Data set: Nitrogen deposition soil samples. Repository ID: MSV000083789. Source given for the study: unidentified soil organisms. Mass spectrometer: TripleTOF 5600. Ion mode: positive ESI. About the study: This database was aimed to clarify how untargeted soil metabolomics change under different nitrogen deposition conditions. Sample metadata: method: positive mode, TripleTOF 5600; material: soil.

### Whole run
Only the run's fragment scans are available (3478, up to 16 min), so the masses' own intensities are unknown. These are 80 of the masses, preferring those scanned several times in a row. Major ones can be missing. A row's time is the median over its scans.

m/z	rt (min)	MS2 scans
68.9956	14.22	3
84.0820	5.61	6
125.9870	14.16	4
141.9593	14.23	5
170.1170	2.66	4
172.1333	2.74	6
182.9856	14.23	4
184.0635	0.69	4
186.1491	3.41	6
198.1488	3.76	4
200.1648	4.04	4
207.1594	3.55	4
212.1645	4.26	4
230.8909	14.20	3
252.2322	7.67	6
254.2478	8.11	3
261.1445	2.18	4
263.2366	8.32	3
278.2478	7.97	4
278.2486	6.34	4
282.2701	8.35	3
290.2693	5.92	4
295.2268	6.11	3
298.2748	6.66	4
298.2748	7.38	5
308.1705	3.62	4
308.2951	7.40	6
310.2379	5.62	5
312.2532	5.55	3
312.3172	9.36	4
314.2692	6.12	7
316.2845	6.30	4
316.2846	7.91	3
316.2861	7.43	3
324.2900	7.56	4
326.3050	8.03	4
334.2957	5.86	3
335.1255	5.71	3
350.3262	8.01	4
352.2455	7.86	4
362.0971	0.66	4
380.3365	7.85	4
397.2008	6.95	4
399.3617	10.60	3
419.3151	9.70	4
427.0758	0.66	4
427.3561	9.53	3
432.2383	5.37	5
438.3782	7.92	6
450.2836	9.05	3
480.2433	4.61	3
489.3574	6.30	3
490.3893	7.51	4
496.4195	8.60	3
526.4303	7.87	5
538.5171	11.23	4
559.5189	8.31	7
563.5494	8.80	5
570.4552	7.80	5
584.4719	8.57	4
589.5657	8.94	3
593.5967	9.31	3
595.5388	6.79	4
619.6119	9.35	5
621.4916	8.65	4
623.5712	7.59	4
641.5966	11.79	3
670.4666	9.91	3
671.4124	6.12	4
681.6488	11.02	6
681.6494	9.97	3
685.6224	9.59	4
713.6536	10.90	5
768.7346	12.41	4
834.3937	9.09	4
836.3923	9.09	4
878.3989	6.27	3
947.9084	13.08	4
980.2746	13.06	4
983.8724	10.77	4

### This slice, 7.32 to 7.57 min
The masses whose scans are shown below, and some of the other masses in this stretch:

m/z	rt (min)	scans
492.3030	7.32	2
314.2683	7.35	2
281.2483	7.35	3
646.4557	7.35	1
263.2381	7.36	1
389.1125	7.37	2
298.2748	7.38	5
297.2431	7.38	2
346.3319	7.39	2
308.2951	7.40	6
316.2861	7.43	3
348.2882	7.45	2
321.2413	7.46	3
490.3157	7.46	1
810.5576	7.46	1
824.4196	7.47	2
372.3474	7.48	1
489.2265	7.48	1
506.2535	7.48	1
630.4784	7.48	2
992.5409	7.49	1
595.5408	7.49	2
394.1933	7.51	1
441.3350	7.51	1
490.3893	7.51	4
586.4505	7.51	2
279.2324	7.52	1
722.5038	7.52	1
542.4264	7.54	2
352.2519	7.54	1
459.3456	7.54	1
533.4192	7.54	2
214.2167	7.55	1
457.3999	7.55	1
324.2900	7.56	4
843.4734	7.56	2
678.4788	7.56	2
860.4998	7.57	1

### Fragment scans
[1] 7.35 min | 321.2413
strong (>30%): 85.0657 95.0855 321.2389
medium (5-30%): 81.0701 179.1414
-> C18H34NaO3+; most likely C18H34O3 as [M+Na]+. No structure assigned. This ion alone may not settle the call. (p = 0.74).
Peaks:
- 321.2389 = precursor
- 95.0855 = C7H11+
- 85.0657 = C5H9O+
- 81.0701 = C6H9+

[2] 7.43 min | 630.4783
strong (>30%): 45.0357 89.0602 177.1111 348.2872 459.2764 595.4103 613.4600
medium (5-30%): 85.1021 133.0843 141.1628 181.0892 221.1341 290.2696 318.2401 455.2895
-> Small ions: 141.1628 C10H21+, 89.0602 C4H9O2+, 85.1021 C6H13+. Commonly read as 89.0602 (polyethylene glycol unit), though other structures fit.

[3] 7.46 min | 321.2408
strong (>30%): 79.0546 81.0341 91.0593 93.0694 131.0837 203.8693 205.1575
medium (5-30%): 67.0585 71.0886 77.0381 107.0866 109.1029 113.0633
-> C20H33O3+; most likely C20H32O3 as [M+H]+. No structure assigned. (p = 0.83).
Peaks:
- 205.1575 = C14H21O+
- 109.1029 = C8H13+
- 107.0866 = C8H11+
- 93.0694 = C7H9+
- 81.0341 = C5H5O+
- 79.0546 = C6H7+
- 77.0381 = C6H5+

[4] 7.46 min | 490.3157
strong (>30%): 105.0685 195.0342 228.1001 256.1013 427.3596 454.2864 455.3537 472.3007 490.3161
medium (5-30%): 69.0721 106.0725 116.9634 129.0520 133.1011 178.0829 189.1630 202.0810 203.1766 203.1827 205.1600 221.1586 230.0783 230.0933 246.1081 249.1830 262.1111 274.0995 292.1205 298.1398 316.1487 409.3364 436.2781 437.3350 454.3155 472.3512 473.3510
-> Ion formula probably C28H44NO6+.

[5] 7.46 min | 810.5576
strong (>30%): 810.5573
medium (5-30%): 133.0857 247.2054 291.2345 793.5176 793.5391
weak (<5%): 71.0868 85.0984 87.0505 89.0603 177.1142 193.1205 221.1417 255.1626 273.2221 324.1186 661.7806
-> Ion formula probably C41H80NO14+. A better scan would help confirm this. (p = 0.78).
Peaks:
- 810.5573 = precursor
- 793.5391 = C41H77O14+ (NH3 lost)
- 291.2345 = C19H31O2+
- 273.2221 = C19H29O+
- 247.2054 = C17H27O+
- 133.0857 = C6H13O3+
- 89.0603 = C4H9O2+
- 71.0868 = C5H11+

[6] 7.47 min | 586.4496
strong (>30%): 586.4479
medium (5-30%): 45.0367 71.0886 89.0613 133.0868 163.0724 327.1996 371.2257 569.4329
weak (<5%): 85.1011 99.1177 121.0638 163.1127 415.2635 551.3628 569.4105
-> The ion is C29H64NO10+. A better scan would help confirm this.

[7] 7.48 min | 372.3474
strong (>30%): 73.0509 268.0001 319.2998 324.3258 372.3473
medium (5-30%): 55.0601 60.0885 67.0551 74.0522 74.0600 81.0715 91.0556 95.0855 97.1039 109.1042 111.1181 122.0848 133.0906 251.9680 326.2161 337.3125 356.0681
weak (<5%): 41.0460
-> The ion is C22H46NO3+. A better scan would help confirm this. (p = 0.96).
Peaks:
- 372.3473 = precursor
- 337.3125 = C22H41O2+ (H2O + NH3 lost)
- 324.3258 = C21H42NO+ (CH4O2 lost)
- 319.2998 = C22H39O+ (2 H2O + NH3 lost)
- 111.1181 = C8H15+
- 95.0855 = C7H11+
- 91.0556 = C7H7+
- 81.0715 = C6H9+
- 67.0551 = C5H7+

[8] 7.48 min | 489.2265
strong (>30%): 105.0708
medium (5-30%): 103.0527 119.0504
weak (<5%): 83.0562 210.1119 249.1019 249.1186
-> The ion is C30H33O6+. This ion alone may not settle the call. (p = 0.93).
Peaks:
- 119.0504 = C8H7O+
- 105.0708 = C8H9+
- 103.0527 = C8H7+

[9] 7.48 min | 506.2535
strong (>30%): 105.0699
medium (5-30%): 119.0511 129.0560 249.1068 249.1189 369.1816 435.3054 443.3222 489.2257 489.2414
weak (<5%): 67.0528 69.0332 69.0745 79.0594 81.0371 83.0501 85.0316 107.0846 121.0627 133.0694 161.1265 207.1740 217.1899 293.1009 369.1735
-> C30H36NO6+; most likely C30H32O6 as [M+NH4]+. No structure assigned. (p = 0.83).
Peaks:
- 489.2257 = C30H33O6+ (NH3 lost)
- 369.1816 = C26H25O2+
- 129.0560 = C6H9O3+
- 105.0699 = C8H9+
- 83.0501 = C5H7O+
Candidates for C30H32O6 [M+NH4]+, with the chance of each:
- Cc1ccc(C2OCC(C3OC(c4ccc(C)cc4)OC4COC(c5ccc(C)cc5)OC43)O2)cc1: 10%
- not listed: 90%

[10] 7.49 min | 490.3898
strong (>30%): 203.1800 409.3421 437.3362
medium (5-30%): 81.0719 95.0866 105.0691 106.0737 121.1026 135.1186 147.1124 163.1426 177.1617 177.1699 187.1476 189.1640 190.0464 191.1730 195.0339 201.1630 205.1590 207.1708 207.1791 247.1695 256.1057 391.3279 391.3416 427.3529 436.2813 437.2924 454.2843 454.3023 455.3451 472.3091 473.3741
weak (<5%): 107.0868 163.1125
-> C30H52NO4+; most likely C30H48O4 as [M+NH4]+. No structure assigned. Some main peaks are unassigned, so the spectrum may be mixed.

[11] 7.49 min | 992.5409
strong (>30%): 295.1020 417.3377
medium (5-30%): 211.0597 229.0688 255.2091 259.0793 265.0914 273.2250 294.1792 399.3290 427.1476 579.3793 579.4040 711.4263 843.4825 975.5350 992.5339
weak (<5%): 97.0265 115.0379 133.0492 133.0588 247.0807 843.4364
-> The ion is C48H82NO20+. (p = 1.00).
Peaks:
- 992.5339 = precursor
- 711.4263 = C38H63O12+
- 579.3793 = C29H55O11+
- 417.3377 = C27H45O3+
- 399.3290 = C27H43O2+
- 295.1020 = C11H19O9+
- 265.0914 = C10H17O8+
- 259.0793 = C11H15O7+
- 255.2091 = C19H27+
- 247.0807 = C10H15O7+
- 229.0688 = C10H13O6+
- 211.0597 = C10H11O5+

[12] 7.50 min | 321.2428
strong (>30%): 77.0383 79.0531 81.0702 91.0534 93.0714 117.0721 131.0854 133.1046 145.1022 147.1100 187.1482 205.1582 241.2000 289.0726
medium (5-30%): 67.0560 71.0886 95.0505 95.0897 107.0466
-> C20H33O3+; most likely C20H32O3 as [M+H]+. No structure assigned. (p = 0.80).
Peaks:
- 205.1582 = C14H21O+
- 187.1482 = C14H19+
- 145.1022 = C11H13+
- 131.0854 = C10H11+
- 95.0505 = C6H7O+
- 93.0714 = C7H9+
- 91.0534 = C7H7+
- 81.0702 = C6H9+
- 79.0531 = C6H7+
- 77.0383 = C6H5+

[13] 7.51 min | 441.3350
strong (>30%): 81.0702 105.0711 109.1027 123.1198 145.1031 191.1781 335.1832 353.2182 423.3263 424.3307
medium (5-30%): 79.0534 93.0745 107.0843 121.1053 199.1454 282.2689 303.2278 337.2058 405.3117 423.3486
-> Ion formula probably C29H45O3+.

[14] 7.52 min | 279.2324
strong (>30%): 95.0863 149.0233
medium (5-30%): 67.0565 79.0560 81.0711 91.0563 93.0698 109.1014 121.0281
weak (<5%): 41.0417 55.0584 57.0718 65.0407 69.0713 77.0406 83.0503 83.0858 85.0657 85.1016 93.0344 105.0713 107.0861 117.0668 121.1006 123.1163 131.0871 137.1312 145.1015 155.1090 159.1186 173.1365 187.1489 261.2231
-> The ion is C18H31O2+. Possibly formed in the source. Some main peaks are unassigned, so the spectrum may be mixed.

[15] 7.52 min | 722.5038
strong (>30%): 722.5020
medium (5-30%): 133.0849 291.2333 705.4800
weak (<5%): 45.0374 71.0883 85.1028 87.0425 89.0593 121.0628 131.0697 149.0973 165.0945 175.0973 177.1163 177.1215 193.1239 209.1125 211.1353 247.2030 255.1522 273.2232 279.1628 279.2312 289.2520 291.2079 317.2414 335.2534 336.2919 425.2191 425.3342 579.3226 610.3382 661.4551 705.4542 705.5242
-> C37H72NO12+; most likely C37H68O12 as [M+NH4]+. No structure assigned. (p = 0.94).
Peaks:
- 722.5020 = precursor
- 705.4800 = C37H69O12+ (NH3 lost)
- 661.4551 = C35H65O11+ (C2H7NO lost)
- 336.2919 = C21H38NO2+
- 291.2333 = C19H31O2+
- 289.2520 = C20H33O+
- 279.2312 = C18H31O2+
- 273.2232 = C19H29O+
- 193.1239 = C12H17O2+
- 175.0973 = C8H15O4+
- 149.0973 = C10H13O+
- 133.0849 = C6H13O3+
- 131.0697 = C6H11O3+
- 89.0593 = C4H9O2+
- 87.0425 = C4H7O2+
- 85.1028 = C6H13+
Candidates for C37H68O12 [M+NH4]+, with the chance of each:
- CCCCCCCCCc1ccc(OCCOCCOCCOCCOCCOCCOCCOCCOCCOCCOCCO)cc1: 44%
- CCCCCCC(C)(C)c1ccc(OCCOCCOCCOCCOCCOCCOCCOCCOCCOCCOCCO)cc1: 7%
- not listed: 49%

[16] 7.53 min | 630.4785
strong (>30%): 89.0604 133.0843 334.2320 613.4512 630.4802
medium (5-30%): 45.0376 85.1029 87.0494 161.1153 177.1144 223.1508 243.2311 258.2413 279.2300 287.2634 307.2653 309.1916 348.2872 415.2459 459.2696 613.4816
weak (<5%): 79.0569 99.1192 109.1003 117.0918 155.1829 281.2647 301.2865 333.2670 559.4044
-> The ion is C31H68NO11+. (p = 0.95). Class: Organooxygen compounds. A better scan would help confirm this.
Peaks:
- 630.4802 = precursor
- 613.4512 = C31H65O11+ (NH3 lost)
- 309.1916 = C14H29O7+
- 307.2653 = C20H35O2+
- 279.2300 = C18H31O2+
- 258.2413 = C15H32NO2+
- 243.2311 = C15H31O2+
- 117.0918 = C6H13O2+
- 89.0604 = C4H9O2+
- 85.1029 = C6H13+

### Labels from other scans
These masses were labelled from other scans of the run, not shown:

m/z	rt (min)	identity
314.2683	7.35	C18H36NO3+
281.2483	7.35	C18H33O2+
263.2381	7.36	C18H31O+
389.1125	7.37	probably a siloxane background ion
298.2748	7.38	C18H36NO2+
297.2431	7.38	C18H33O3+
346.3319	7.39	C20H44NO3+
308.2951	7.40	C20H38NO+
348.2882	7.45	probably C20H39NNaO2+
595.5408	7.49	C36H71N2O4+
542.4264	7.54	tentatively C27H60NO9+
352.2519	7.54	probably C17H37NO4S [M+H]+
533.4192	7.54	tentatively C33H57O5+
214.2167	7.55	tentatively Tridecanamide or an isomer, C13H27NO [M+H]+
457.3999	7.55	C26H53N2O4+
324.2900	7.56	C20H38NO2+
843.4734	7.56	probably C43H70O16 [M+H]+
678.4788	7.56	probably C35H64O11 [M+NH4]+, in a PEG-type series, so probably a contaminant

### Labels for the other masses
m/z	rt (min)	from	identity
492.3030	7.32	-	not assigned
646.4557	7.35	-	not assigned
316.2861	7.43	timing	probably [M+NH4]+ of the molecule that gives 321.2413 (C18H34O3)
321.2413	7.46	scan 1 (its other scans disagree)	probably C18H34O3 [M+Na]+
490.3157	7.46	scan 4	tentatively C28H44NO6+
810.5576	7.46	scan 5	tentatively C41H80NO14+
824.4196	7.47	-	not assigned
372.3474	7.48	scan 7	probably C22H46NO3+
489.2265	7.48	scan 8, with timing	probably [M+H]+ of the molecule that gives 506.2535 (C30H32O6)
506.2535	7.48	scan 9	probably C30H32O6 [M+NH4]+
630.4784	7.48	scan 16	probably C31H68NO11+
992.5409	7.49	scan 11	C48H82NO20+
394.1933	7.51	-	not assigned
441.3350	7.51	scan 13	tentatively C29H45O3+
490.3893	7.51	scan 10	probably C30H48O4 [M+NH4]+ (the spectrum may be mixed)
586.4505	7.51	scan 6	probably C29H64NO10+
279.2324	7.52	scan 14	probably C18H31O2+ (the spectrum may be mixed)
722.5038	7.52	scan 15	probably C37H68O12 [M+NH4]+, in a PEG-type series, so probably a contaminant
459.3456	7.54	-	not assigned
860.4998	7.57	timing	probably [M+NH4]+ of the molecule that gives 843.4734 (C43H70O16)

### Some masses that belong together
- At 7.46 min, 2 masses probably come from one molecule, C18H34O3: 321.2413 [M+Na]+ and 316.2861 [M+NH4]+.
- At 7.48 min, 2 masses probably come from one molecule, C30H32O6: 506.2535 [M+NH4]+ and 489.2265 [M+H]+.
- At 7.56 min, 2 masses probably come from one molecule, C43H70O16: 843.4734 [M+H]+ and 860.4998 [M+NH4]+.